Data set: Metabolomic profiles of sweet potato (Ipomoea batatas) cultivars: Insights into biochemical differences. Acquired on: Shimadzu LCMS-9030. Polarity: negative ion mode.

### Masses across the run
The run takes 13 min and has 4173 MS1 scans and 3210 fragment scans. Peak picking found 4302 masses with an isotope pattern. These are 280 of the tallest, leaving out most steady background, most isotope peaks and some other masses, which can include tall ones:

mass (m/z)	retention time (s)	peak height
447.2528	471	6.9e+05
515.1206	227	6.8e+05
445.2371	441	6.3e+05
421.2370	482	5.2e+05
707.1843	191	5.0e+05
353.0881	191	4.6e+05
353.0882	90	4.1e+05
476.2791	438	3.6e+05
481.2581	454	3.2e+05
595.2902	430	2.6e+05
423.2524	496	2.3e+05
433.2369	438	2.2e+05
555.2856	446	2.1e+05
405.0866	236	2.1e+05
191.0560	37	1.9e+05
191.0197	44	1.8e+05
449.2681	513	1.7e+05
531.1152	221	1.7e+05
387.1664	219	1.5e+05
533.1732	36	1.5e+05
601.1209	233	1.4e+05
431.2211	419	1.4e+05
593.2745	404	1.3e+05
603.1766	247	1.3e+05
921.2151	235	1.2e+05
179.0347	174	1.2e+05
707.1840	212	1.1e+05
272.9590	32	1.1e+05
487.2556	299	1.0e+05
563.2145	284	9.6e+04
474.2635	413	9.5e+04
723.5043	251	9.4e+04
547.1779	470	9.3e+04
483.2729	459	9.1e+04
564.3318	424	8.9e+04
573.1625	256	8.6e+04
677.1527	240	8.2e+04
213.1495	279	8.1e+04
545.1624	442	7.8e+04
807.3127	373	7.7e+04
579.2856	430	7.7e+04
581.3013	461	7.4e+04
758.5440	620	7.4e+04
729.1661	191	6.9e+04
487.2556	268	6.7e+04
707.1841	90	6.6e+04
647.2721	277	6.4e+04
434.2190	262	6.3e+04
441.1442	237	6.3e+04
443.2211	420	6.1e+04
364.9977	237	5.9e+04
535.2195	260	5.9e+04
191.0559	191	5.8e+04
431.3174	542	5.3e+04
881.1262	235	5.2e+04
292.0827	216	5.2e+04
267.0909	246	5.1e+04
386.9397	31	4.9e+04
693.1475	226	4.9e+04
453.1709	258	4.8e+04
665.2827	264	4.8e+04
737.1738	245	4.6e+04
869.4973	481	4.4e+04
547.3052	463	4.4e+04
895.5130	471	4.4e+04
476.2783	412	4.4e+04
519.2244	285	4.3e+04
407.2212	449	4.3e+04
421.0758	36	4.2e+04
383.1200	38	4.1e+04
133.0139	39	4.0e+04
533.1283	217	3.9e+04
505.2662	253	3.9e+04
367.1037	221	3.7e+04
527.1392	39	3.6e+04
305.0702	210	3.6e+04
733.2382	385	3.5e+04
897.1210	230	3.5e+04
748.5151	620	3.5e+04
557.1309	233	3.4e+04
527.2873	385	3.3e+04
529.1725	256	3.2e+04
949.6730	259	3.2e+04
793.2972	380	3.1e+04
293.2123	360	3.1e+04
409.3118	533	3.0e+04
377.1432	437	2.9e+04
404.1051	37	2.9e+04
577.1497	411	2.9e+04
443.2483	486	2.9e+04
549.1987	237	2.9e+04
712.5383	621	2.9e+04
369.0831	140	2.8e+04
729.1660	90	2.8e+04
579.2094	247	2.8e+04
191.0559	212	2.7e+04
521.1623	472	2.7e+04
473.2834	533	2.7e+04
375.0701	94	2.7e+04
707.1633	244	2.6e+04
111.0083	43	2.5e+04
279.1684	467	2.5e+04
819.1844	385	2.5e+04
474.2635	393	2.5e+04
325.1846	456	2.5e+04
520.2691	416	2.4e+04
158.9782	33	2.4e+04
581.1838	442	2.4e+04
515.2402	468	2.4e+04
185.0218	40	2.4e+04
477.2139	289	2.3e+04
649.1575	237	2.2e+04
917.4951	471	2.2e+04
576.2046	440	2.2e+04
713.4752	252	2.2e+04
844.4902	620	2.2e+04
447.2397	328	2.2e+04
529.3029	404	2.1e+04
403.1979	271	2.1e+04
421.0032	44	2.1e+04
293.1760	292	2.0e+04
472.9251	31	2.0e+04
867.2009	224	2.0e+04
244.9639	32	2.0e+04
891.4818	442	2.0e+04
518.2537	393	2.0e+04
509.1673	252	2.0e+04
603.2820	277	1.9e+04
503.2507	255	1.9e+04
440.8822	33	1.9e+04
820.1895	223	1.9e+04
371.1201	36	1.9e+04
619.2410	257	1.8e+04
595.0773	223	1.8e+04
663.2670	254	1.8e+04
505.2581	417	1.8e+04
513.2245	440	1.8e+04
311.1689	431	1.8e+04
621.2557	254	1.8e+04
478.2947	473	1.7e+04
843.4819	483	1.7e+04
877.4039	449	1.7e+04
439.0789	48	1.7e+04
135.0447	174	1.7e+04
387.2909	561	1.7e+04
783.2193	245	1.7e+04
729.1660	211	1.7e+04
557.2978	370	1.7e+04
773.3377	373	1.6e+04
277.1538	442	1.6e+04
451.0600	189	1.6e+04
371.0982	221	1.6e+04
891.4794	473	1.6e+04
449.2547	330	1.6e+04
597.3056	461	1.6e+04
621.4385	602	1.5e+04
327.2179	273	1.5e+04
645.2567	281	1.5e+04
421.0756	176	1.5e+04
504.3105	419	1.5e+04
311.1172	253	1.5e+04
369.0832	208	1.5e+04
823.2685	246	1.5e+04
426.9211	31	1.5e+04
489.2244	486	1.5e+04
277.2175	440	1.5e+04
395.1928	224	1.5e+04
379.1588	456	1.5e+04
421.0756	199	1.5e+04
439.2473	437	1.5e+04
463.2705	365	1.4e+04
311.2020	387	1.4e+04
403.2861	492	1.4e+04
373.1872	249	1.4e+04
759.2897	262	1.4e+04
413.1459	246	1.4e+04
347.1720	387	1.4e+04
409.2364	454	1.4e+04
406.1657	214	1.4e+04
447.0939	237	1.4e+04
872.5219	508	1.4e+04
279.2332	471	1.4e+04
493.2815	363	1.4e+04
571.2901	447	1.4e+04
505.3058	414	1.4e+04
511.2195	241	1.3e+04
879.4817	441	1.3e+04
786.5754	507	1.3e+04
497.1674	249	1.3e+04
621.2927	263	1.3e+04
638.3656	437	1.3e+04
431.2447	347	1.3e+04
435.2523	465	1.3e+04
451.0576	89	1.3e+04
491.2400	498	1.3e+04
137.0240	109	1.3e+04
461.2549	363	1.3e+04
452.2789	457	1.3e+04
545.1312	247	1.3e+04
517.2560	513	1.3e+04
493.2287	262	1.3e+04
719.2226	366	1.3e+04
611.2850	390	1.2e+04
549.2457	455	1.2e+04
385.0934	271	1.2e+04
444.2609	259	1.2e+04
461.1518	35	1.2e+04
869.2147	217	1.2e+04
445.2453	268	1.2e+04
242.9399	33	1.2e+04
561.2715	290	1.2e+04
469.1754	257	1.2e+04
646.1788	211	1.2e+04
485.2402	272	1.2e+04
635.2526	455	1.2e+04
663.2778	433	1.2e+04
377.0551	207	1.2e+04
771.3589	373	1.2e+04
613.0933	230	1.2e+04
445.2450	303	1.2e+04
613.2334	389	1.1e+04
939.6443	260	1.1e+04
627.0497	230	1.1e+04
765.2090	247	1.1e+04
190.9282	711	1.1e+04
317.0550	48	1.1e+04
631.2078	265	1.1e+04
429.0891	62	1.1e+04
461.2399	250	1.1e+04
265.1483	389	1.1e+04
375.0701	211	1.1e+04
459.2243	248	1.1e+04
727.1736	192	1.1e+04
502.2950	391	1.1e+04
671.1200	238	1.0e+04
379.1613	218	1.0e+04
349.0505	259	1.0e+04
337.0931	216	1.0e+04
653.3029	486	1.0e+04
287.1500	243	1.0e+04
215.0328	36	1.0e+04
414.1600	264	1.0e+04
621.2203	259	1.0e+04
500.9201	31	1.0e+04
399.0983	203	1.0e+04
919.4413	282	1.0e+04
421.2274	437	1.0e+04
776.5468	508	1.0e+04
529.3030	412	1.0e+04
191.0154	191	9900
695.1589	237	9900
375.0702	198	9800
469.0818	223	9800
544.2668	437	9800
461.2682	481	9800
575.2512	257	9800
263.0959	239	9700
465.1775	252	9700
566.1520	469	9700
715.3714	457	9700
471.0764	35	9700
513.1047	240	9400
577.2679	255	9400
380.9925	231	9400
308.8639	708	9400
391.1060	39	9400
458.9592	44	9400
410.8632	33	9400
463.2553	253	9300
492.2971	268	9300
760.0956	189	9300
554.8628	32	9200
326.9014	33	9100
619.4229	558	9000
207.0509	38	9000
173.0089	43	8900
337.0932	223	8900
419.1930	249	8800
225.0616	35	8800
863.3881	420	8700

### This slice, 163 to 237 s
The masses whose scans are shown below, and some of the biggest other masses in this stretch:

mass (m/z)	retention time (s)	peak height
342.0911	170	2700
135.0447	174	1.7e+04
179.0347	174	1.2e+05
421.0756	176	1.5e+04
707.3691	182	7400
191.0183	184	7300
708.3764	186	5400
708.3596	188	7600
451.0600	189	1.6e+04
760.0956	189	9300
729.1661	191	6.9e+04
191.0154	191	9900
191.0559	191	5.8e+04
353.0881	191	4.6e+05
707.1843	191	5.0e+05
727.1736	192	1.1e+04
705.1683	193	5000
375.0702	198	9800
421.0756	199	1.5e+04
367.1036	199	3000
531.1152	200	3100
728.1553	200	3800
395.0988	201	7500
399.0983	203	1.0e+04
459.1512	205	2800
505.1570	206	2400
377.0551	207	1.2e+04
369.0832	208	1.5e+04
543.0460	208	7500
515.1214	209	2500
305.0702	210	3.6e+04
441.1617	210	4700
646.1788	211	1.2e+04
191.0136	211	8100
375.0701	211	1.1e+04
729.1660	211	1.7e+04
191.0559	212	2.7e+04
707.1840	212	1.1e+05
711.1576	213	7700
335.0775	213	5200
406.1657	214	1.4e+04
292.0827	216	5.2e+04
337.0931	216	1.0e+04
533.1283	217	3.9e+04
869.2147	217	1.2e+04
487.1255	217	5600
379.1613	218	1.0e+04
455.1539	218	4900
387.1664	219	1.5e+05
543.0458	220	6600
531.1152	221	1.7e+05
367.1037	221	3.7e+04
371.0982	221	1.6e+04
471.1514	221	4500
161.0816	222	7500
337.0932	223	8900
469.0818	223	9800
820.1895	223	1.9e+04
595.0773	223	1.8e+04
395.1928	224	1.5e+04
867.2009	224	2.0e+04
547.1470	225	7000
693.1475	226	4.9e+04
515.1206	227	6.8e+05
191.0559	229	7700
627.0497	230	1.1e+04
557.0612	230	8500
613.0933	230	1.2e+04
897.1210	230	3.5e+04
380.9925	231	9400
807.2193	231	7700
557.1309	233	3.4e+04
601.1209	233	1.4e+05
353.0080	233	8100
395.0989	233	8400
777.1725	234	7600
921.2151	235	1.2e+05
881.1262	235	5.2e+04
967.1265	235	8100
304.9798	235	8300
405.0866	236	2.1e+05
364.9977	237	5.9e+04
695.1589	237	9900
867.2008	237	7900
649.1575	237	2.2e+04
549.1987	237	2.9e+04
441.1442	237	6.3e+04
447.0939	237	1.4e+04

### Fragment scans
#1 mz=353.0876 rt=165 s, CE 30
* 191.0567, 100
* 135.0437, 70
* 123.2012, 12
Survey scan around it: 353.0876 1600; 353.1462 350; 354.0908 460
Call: Likely Chlorogenic Acid, O=C(C=Cc1ccc(O)c(O)c1)OC1CC(O)(C(=O)O)CC(O)C1O (C16H18O9, [M-H]-). Likely class: Cinnamic acids and derivatives.
Peak assignments: 191.0567 C7H11O6- quinate
Possible structures for C16H18O9 [M-H]- (probability): Chlorogenic Acid, O=C(C=Cc1ccc(O)c(O)c1)OC1CC(O)(C(=O)O)CC(O)C1O, p=84%; Cryptochlorogenic acid, O=C(C=Cc1ccc(O)c(O)c1)OC1C(O)CC(O)(C(=O)O)CC1O, p=4%; none of these, p=12%

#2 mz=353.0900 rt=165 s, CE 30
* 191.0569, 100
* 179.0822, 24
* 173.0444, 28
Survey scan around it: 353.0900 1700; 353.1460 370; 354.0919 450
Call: Tentatively Chlorogenic Acid, O=C(C=Cc1ccc(O)c(O)c1)OC1CC(O)(C(=O)O)CC(O)C1O or a related isomer (C16H18O9, [M-H]-).
Peak assignments: 191.0569 C7H11O6- loss of C9H6O3; 173.0444 C7H9O5- loss of C9H8O4
Possible structures for C16H18O9 [M-H]- (probability): Chlorogenic Acid, O=C(C=Cc1ccc(O)c(O)c1)OC1CC(O)(C(=O)O)CC(O)C1O, p=36%; none of these, p=64%

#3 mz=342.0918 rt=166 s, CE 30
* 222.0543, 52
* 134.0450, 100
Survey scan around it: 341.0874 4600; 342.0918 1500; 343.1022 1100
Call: Ion formula C15H17O9-; adduct and structure open. What was isolated is the M+1 isotope of that ion.

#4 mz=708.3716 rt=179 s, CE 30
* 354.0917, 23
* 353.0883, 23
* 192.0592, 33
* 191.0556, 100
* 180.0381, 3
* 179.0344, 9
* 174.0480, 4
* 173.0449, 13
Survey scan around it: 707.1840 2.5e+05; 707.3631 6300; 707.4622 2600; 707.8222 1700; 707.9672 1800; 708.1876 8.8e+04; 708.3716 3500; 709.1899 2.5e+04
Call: Formula: undetermined. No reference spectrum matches. The spectrum may be mixed.

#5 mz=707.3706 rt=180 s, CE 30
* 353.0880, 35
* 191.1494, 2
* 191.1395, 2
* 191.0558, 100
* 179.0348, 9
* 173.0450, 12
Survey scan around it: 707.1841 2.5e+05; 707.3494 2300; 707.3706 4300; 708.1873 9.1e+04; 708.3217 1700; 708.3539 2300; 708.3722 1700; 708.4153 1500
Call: Formula candidates: C43H51N2O7-, score 0.11. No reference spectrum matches. The spectrum may be mixed.

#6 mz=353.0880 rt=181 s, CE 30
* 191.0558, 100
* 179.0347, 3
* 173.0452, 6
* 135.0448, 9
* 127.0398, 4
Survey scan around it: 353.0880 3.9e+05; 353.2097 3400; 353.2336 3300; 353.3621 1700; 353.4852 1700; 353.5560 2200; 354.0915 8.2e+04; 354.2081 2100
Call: [M-H]- of Chlorogenic Acid (C16H18O9); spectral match. O=C(C=Cc1ccc(O)c(O)c1)OC1CC(O)(C(=O)O)CC(O)C1O The isomer 1-Caffeoylquinic acid (O=C(C=Cc1ccc(O)c(O)c1)OC1(C(=O)O)CC(O)C(O)C(O)C1) fits about as well.
Peak assignments: 191.0558 C7H11O6- loss of C9H6O3; 173.0452 C7H9O5- loss of C9H8O4; 135.0448 C8H7O2-; 127.0398 C6H7O3-

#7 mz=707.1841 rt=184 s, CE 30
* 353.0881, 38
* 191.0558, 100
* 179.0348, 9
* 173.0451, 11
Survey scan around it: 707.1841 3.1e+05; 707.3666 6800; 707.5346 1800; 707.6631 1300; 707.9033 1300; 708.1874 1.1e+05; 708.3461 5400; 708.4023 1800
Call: This mass peaks at the same time as that of scan 1, and the two masses fit one molecule, C16H18O9, as [M-H]- there and [2M-H]- here. That would make the ion C32H35O18-.
Peak assignments: 353.0881 C16H17O9-; 191.0558 C7H11O6-; 179.0348 C9H7O4-; 173.0451 C7H9O5-

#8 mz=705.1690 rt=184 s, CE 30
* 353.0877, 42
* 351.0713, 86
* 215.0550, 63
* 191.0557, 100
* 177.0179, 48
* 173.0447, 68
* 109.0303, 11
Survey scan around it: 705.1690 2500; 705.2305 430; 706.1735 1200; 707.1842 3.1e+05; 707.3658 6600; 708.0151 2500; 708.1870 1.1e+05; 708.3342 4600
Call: Ion formula C32H33O18-; adduct and structure open.
Peak assignments: 353.0877 C16H17O9-; 351.0713 C16H15O9-; 215.0550 C9H11O6-; 191.0557 C7H11O6-; 173.0447 C7H9O5-; 109.0303 C6H5O2-

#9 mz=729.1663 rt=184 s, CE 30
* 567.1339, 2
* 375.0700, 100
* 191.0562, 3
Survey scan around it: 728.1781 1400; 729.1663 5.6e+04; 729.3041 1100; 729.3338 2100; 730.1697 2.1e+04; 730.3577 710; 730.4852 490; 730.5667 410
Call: This mass peaks at the same time as that of scan 1, and the two masses fit one molecule, C16H18O9, as [M-H]- there and [2M+Na-2H]- here. So this ion is probably C32H34NaO18-.

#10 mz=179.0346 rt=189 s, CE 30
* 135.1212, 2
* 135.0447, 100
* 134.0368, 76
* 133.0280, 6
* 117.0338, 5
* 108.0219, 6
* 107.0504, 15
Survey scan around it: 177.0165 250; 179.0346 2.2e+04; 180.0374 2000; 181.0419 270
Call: Ion formula C9H7O4-; adduct and structure open.
Peak assignments: 135.0447 C8H7O2- loss of CO2; 134.0368 C8H6O2-•; 117.0338 C8H5O- loss of CH2O3; 107.0504 C7H7O- loss of C2O3

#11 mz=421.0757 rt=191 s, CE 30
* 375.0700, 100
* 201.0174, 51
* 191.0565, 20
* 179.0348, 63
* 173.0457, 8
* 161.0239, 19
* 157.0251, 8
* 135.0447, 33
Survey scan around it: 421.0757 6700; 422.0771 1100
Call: Losses from the precursor: CH2O2 to 375.0700. Formula candidates: C15H21N2O8S2-, score 0.20. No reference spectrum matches.

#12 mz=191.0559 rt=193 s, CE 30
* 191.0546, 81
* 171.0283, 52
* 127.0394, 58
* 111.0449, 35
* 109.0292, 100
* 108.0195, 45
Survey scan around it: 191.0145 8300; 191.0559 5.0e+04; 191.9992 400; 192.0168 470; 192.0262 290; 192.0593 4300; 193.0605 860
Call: This mass peaks at the same time as that of scan 1, which has this ion among its fragments, so it may be a piece formed before the scan. Without that clue: Ion formula C7H11O6-; adduct and structure open. Possibly formed in the source.
Peak assignments: 191.0546 precursor; 127.0394 C6H7O3- loss of CH2O2 + H2O; 111.0449 C6H7O2- loss of CH4O4; 109.0292 C6H5O2-

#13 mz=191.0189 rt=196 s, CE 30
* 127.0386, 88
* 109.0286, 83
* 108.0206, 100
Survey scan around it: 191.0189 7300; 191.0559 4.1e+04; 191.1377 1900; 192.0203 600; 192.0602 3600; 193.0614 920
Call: Ion formula C6H7O7-; adduct and structure open. This scan alone may not settle the call. The spectrum may be mixed.

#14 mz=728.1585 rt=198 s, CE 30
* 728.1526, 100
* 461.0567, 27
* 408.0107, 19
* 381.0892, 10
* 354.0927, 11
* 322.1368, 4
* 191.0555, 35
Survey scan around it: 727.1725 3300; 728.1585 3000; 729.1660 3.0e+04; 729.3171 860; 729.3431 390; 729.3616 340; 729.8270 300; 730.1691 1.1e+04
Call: Formula: undetermined. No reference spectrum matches.

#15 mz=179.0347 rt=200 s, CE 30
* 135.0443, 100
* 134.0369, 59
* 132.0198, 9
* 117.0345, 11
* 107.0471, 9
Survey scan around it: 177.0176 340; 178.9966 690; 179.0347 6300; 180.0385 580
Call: Ion formula C9H7O4-; adduct and structure open.
Peak assignments: 135.0443 C8H7O2- loss of CO2; 134.0369 C8H6O2-•; 117.0345 C8H5O- loss of CH2O3

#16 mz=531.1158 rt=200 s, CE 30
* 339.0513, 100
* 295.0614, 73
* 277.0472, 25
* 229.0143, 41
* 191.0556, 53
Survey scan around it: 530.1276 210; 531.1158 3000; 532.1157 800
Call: C25H23O13-; most likely C25H24O13 as [M-H]-. No structure assigned.
Peak assignments: 339.0513 C18H11O7- loss of C7H12O6; 295.0614 C17H11O5-; 191.0556 C7H11O6-
Possible structures for C25H24O13 [M-H]- (probability): O=C(O)CC1OCC(O)C(O)C1OC(=O)C1=Cc2cc(O)c(O)cc2C(c2ccc(O)c(O)c2)C1C(=O)O, p=50%; none of these, p=50%

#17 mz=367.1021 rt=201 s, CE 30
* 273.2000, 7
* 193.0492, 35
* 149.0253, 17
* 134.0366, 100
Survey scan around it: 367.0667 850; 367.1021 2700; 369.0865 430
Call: Tentatively 3-O-Feruloylquinic acid, COc1cc(C=CC(=O)OC2CC(O)(C(=O)O)CC(O)C2O)ccc1O (C17H20O9, [M-H]-).
Peak assignments: 193.0492 C10H9O4- loss of C7H10O5; 134.0366 C8H6O2-•
Possible structures for C17H20O9 [M-H]- (probability): 3-O-Feruloylquinic acid, COc1cc(C=CC(=O)OC2CC(O)(C(=O)O)CC(O)C2O)ccc1O, p=53%; COc1ccc(C=CC(=O)OC2CC(O)(C(=O)O)CC(O)C2O)cc1O, p=15%; 4-Feruloylquinic acid, COc1cc(C=CC(=O)OC2C(O)CC(O)(C(=O)O)CC2O)ccc1O, p=13%; COc1ccc(C=CC(=O)OC2C(O)CC(O)(C(=O)O)CC2O)cc1O, p=4%; COC(=O)C1OCC(OC(=O)C=Cc2ccc(O)c(OC)c2)C(O)C1O, p=4%; none of these, p=11%

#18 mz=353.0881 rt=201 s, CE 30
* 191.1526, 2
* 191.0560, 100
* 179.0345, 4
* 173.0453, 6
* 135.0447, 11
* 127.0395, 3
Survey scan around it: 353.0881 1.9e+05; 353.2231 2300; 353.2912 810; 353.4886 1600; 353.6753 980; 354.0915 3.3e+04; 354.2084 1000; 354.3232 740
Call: [M-H]-, C16H18O9, O=C(C=Cc1ccc(O)c(O)c1)OC1CC(O)(C(=O)O)CC(O)C1O, Chlorogenic Acid [level 2] The isomer 1-Caffeoylquinic acid (O=C(C=Cc1ccc(O)c(O)c1)OC1(C(=O)O)CC(O)C(O)C(O)C1) fits about as well.
Peak assignments: 191.0560 C7H11O6- loss of C9H6O3; 173.0453 C7H9O5- loss of C9H8O4; 135.0447 C8H7O2-; 127.0395 C6H7O3-

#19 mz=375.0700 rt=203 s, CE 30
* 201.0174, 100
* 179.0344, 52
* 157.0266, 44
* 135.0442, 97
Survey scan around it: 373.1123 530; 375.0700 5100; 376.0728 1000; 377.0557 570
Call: Likely Chlorogenic Acid, O=C(C=Cc1ccc(O)c(O)c1)OC1CC(O)(C(=O)O)CC(O)C1O (C16H18O9, [M+Na-2H]-). Likely class: Cinnamic acids and derivatives. This ion alone may not settle the call.
Peak assignments: 201.0174 C9H6NaO4- loss of C7H10O5; 179.0344 C9H7O4- caffeate; 157.0266 C8H6NaO2-; 135.0442 C8H7O2- (*C=Cc1ccc(O)c(O)c1)

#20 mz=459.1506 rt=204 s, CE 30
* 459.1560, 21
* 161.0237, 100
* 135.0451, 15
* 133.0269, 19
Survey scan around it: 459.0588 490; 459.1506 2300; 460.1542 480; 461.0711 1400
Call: Tentatively CC(O)(CO)C(O)COC1OC(COC(=O)C=Cc2ccc(O)c(O)c2)C(O)C(O)C1O or a related isomer (C20H28O12, [M-H]-).
Peak assignments: 161.0237 C9H5O3-; 135.0451 C8H7O2-

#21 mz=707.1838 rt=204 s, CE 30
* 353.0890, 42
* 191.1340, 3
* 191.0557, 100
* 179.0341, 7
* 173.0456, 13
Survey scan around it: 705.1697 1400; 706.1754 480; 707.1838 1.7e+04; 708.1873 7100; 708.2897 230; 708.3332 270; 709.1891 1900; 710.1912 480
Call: This mass peaks at the same time as that of scan 1, and together they fit one molecule, C16H18O9, as [M-H]- there and [2M-H]- here. That would make the ion C32H35O18-.
Peak assignments: 353.0890 C16H17O9-; 191.0557 C7H11O6-; 179.0341 C9H7O4-; 173.0456 C7H9O5-

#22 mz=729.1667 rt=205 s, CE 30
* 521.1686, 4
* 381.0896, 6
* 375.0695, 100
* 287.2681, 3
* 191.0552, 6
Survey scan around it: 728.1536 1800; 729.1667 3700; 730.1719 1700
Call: This mass peaks at the same time as that of scan 1, and the two masses fit one molecule, C16H18O9, as [M-H]- there and [2M+Na-2H]- here. That would make the ion C32H34NaO18-.
Peak assignments: 521.1686 C25H29O12-; 191.0552 C7H11O6-

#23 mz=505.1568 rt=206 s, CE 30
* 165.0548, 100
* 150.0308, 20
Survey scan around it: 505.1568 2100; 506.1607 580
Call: Appears at about the same time as scan 20, and the two masses fit one molecule, C20H28O12, as [M-H]- there and [M+HCOO]- here. So this ion is probably C21H29O14-.
Peak assignments: 165.0548 C9H9O3-

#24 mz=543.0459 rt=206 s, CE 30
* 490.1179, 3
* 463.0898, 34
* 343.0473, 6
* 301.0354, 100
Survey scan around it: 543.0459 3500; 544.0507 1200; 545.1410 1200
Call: C21H19O15S-; most likely C21H20O15S as [M-H]-. No structure assigned.
Peak assignments: 463.0898 C21H19O12- loss of SO3; 301.0354 C15H9O7-

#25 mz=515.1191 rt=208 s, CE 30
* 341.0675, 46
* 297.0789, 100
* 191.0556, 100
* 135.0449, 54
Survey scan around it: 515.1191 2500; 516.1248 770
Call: Tentatively Isochlorogenic acid A, O=C(C=Cc1ccc(O)c(O)c1)OC1CC(O)(C(=O)O)CC(OC(=O)C=Cc2ccc(O)c(O)c2)C1O or a related isomer (C25H24O12, [M-H]-).
Peak assignments: 341.0675 C18H13O7- loss of C7H10O5; 191.0556 C7H11O6-; 135.0449 C8H7O2-
Possible structures for C25H24O12 [M-H]- (probability): Isochlorogenic acid A, O=C(C=Cc1ccc(O)c(O)c1)OC1CC(O)(C(=O)O)CC(OC(=O)C=Cc2ccc(O)c(O)c2)C1O, p=36%; none of these, p=64%

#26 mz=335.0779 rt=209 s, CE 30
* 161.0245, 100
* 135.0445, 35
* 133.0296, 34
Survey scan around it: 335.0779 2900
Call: C16H15O8-; most likely C16H16O8 as [M-H]-. No structure assigned.
Peak assignments: 161.0245 C9H5O3- loss of C7H10O5; 135.0445 C8H7O2-; 133.0296 C8H5O2-
Possible structures for C16H16O8 [M-H]- (probability): Dattelic acid, O=C(C=Cc1ccc(O)c(O)c1)OC1CC(C(=O)O)=CC(O)C1O, p=15%; 3-Caffeoylquinic acid lactone, O=C(C=Cc1ccc(O)c(O)c1)OC1CC2(O)CC(OC2=O)C1O, p=11%; 4-Caffeoyl-1,5-quinide, O=C(C=Cc1ccc(O)c(O)c1)OC1C(O)CC2(O)CC1OC2=O, p=5%; O=C(C=Cc1ccc(O)c(O)c1)OC1C(O)CC2CC1(O)C(=O)O2, p=5%; O=C(C=Cc1ccc(O)c(O)c1)OC1CC2(O)CC(O)C1OC2=O, p=4%; none of these, p=60%

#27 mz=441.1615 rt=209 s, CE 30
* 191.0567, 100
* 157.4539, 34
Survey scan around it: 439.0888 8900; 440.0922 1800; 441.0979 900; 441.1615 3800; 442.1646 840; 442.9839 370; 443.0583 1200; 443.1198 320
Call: Ion formula probably C17H29O13-. This scan alone may not settle the call.
Peak assignments: 191.0567 C7H11O6-
Possible structures for C16H28O11 [M+HCOO]- (probability): CCC(C)C(=O)OC1OC(COC2OCC(O)C(O)C2O)C(O)C(O)C1O, p=20%; none of these, p=80%

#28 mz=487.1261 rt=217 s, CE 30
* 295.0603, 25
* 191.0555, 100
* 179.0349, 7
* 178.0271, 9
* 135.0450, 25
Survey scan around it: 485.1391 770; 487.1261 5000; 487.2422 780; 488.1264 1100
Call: Ion formula C24H23O11-; adduct and structure open. Possibly formed in the source.
Peak assignments: 295.0603 C17H11O5- loss of C7H12O6; 191.0555 C7H11O6-; 179.0349 C9H7O4-; 135.0450 C8H7O2-

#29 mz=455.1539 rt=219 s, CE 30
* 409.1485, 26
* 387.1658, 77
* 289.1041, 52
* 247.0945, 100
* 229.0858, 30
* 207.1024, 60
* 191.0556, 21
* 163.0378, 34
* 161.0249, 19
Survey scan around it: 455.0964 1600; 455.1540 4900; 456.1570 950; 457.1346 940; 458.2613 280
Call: Ion formula C19H28NaO11-; adduct and structure open. Likely class: Fatty Acyls. This ion alone may not settle the call.
Peak assignments: 409.1485 C18H26NaO9- loss of CH2O2; 387.1658 C18H27O9- loss of CHNaO2; 289.1041 C14H18NaO5- loss of C5H10O6; 247.0945 C12H16NaO4-; 229.0858 C14H13O3-; 207.1024 C12H15O3-; 191.0556 C7H11O6-; 163.0378 C7H8NaO3-; 161.0249 C9H5O3-

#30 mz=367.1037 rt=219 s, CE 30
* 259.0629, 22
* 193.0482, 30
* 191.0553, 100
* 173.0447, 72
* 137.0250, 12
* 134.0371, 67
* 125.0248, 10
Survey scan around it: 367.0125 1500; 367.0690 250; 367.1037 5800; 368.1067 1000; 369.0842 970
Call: Ion formula C17H19O9-; adduct and structure open.
Peak assignments: 191.0553 C7H11O6- loss of C10H8O3; 173.0447 C7H9O5- loss of C10H10O4; 137.0250 C7H5O3-; 134.0371 C8H6O2-•; 125.0248 C6H5O3-

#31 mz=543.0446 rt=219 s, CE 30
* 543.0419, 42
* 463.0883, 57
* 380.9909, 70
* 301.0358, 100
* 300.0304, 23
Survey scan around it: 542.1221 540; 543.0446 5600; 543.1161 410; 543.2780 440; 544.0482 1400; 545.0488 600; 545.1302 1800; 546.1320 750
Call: C21H19O15S-; most likely C21H20O15S as [M-H]-. No structure assigned.
Peak assignments: 543.0419 precursor; 463.0883 C21H19O12- loss of SO3; 380.9909 C15H9O10S- loss of C6H10O5; 301.0358 C15H9O7-; 300.0304 C12H12O7S-•

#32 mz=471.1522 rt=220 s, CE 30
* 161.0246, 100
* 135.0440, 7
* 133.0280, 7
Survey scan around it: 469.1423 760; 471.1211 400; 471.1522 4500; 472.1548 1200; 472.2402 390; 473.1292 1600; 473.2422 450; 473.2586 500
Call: C21H27O12-; most likely C21H28O12 as [M-H]-. No structure assigned.
Peak assignments: 161.0246 C9H5O3-; 135.0440 C8H7O2-

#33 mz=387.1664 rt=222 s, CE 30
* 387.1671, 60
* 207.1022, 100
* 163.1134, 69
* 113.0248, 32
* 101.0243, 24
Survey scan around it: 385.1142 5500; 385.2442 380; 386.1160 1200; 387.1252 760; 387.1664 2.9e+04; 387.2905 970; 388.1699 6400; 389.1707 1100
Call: C18H27O9-; most likely C18H28O9 as [M-H]-. No structure assigned.
Peak assignments: 387.1671 precursor; 207.1022 C12H15O3- loss of C6H12O6; 163.1134 C11H15O-; 113.0248 C5H5O3-; 101.0243 C4H5O3-
Possible structures for C18H28O9 [M-H]- (probability): 12:4+3O fatty acyl hexoside, O=C(O)CC1CCC(=O)C1CC=CCCOC1OC(CO)C(O)C(O)C1O, p=7%; beta-Glucopyranosyl-11-hydroxyjasmonic acid, CC(C=CCC1C(=O)CCC1CC(=O)O)OC1OC(CO)C(O)C(O)C1O, p=5%; CC=CC(CC1C(=O)CCC1CC(=O)O)OC1OC(CO)C(O)C(O)C1O, p=4%; none of these, p=84%

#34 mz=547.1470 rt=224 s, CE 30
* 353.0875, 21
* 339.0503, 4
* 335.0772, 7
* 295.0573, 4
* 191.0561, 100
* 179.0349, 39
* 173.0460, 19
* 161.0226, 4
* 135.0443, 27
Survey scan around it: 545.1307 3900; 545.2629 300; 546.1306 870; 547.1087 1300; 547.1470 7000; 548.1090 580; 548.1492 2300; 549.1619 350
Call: C26H27O13-; most likely C26H28O13 as [M-H]-. No structure assigned. Likely class: Organooxygen compounds.
Peak assignments: 353.0875 C16H17O9- loss of C10H10O4; 339.0503 C18H11O7-; 335.0772 C16H15O8-; 191.0561 C7H11O6-; 179.0349 C9H7O4-; 173.0460 C7H9O5-; 135.0443 C8H7O2-
Possible structures for C26H28O13 [M-H]- (probability): COC(CC(=O)OC1(C(=O)O)CC(O)C(O)C(OC(=O)C=Cc2ccc(O)c(O)c2)C1)c1ccc(O)c(O)c1, p=27%; COC(CC(=O)OC1CC(OC(=O)C=Cc2ccc(O)c(O)c2)(C(=O)O)CC(O)C1O)c1ccc(O)c(O)c1, p=15%; none of these, p=58%

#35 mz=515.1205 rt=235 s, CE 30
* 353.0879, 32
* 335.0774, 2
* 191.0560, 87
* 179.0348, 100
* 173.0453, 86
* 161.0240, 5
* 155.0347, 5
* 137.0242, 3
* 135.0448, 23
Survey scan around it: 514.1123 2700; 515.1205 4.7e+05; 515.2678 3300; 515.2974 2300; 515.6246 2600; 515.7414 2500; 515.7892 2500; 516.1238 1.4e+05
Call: [M-H]-, C25H24O12, O=C(C=Cc1ccc(O)c(O)c1)OC1CC(O)(C(=O)O)CC(O)C1OC(=O)C=Cc1ccc(O)c(O)c1, 3,4-di-O-caffeoylquinic acid [level 2] Could also be Isochlorogenic acid A (O=C(C=Cc1ccc(O)c(O)c1)OC1CC(O)(C(=O)O)CC(OC(=O)C=Cc2ccc(O)c(O)c2)C1O).
Peak assignments: 353.0879 C16H17O9- loss of C9H6O3; 335.0774 C16H15O8- loss of C9H8O4; 191.0560 C7H11O6-; 179.0348 C9H7O4-; 173.0453 C7H9O5-; 161.0240 C9H5O3-; 155.0347 C7H7O4-; 137.0242 C7H5O3-; 135.0448 C8H7O2-

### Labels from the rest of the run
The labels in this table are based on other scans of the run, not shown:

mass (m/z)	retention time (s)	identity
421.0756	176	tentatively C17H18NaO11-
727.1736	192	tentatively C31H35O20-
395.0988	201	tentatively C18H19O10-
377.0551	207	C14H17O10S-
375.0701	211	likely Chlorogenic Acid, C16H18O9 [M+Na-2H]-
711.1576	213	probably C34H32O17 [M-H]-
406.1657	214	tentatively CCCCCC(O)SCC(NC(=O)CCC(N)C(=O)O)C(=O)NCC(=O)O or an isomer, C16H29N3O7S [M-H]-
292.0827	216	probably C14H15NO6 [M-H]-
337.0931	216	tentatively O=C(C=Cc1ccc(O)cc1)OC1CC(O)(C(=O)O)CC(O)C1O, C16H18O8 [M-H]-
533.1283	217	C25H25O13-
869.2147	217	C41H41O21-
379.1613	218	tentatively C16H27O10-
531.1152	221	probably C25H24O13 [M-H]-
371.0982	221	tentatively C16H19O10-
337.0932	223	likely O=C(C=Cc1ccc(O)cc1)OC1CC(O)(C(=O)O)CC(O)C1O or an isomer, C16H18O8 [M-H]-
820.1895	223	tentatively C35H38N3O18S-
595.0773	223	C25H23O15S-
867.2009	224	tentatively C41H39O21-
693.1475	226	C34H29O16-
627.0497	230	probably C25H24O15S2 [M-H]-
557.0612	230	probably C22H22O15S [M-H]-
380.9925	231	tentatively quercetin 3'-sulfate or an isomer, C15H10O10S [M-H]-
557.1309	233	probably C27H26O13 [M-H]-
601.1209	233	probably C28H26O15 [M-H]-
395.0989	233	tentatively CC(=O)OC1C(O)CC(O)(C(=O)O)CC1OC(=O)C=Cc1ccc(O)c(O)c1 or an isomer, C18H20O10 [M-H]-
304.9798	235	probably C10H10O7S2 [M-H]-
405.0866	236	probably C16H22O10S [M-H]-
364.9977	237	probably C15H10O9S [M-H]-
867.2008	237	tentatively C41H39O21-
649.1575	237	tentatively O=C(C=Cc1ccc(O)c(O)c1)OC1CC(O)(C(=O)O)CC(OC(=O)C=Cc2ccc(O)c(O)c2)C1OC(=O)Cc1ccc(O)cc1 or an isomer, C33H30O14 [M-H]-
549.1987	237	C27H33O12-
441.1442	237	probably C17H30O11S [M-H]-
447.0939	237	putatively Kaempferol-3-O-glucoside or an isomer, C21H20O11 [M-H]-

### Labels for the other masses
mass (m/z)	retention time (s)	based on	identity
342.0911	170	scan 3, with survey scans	probably an isotope peak of 341.0880
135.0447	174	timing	probably an in-source fragment of the molecule that gives 179.0347 (C9H7O4-)
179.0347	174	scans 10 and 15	C9H7O4-
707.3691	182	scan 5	unlabelled
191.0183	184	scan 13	probably C6H7O7- (the spectrum may be mixed)
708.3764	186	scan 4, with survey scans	probably an isotope peak of 707.3691
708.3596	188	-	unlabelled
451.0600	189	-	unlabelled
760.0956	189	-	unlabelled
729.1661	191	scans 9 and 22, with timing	probably [2M+Na-2H]- of the molecule that gives 353.0881 (likely Chlorogenic Acid)
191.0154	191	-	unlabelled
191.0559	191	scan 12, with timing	C7H11O6-, probably an in-source fragment of the molecule that gives 353.0881 (likely Chlorogenic Acid)
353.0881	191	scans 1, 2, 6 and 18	likely Chlorogenic Acid, C16H18O9 [M-H]-
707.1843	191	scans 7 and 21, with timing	probably [2M-H]- of the molecule that gives 353.0881 (likely Chlorogenic Acid)
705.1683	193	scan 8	C32H33O18-
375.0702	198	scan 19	likely Chlorogenic Acid, C16H18O9 [M+Na-2H]-
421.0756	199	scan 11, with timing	probably [M-H+HCOONa]- of the molecule that gives 375.0702 (likely Chlorogenic Acid)
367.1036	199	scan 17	tentatively 3-O-Feruloylquinic acid, C17H20O9 [M-H]-
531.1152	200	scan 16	probably C25H24O13 [M-H]-
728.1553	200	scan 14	unlabelled
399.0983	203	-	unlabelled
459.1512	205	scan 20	tentatively CC(O)(CO)C(O)COC1OC(COC(=O)C=Cc2ccc(O)c(O)c2)C(O)C(O)C1O or an isomer, C20H28O12 [M-H]-
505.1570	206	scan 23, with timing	probably [M+HCOO]- of the molecule that gives 459.1512 (C20H28O12)
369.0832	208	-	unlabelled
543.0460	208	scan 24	probably C21H20O15S [M-H]-
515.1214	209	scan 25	tentatively Isochlorogenic acid A or an isomer, C25H24O12 [M-H]-
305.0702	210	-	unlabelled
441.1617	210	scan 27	tentatively C17H29O13-
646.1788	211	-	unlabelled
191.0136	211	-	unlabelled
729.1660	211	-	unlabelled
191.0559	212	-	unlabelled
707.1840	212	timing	probably [2M-H]- of the molecule that gives 375.0701 (likely Chlorogenic Acid)
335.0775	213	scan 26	probably C16H16O8 [M-H]-
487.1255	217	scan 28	probably C24H23O11-
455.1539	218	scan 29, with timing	probably [M-H+HCOONa]- of the molecule that gives 387.1664 (C18H28O9)
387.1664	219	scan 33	probably C18H28O9 [M-H]-
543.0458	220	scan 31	probably C21H20O15S [M-H]-
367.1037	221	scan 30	C17H19O9-
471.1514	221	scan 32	probably C21H28O12 [M-H]-
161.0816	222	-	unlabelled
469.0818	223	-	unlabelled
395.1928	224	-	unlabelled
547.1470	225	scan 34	probably C26H28O13 [M-H]-
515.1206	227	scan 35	putatively 3,4-di-O-caffeoylquinic acid or an isomer, C25H24O12 [M-H]-
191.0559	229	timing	probably an in-source fragment of the molecule that gives 515.1206 (putatively 3,4-di-O-caffeoylquinic acid or an isomer)
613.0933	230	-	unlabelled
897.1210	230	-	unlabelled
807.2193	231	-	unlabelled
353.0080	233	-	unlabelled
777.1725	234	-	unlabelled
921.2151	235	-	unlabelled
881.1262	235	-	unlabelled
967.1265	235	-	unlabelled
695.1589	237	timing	probably [M+HCOO]- of the molecule that gives 649.1575 (C33H30O14)

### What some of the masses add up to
- At 191 s, 4 masses probably come from one molecule, likely Chlorogenic Acid (C16H18O9): 353.0881 [M-H]-, 707.1843 [2M-H]-, 729.1661 [2M+Na-2H]- and 191.0559 fragment.
- At 198 s, 2 masses probably come from one molecule, likely Chlorogenic Acid (C16H18O9): 375.0702 [M+Na-2H]- and 421.0756 [M-H+HCOONa]-.
- At 205 s, 2 masses probably come from one molecule, tentatively CC(O)(CO)C(O)COC1OC(COC(=O)C=Cc2ccc(O)c(O)c2)C(O)C(O)C1O or an isomer (C20H28O12): 459.1512 [M-H]- and 505.1570 [M+HCOO]-.
- At 211 s, 2 masses probably come from one molecule, likely Chlorogenic Acid (C16H18O9): 375.0701 [M+Na-2H]- and 707.1840 [2M-H]-.
- At 219 s, 2 masses probably come from one molecule, C18H28O9: 387.1664 [M-H]- and 455.1539 [M-H+HCOONa]-.
- At 227 s, 2 masses probably come from one molecule, putatively 3,4-di-O-caffeoylquinic acid or an isomer (C25H24O12): 515.1206 [M-H]- and 191.0559 fragment.
- At 237 s, 2 masses probably come from one molecule, tentatively O=C(C=Cc1ccc(O)c(O)c1)OC1CC(O)(C(=O)O)CC(OC(=O)C=Cc2ccc(O)c(O)c2)C1OC(=O)Cc1ccc(O)cc1 or an isomer (C33H30O14): 649.1575 [M-H]- and 695.1589 [M+HCOO]-.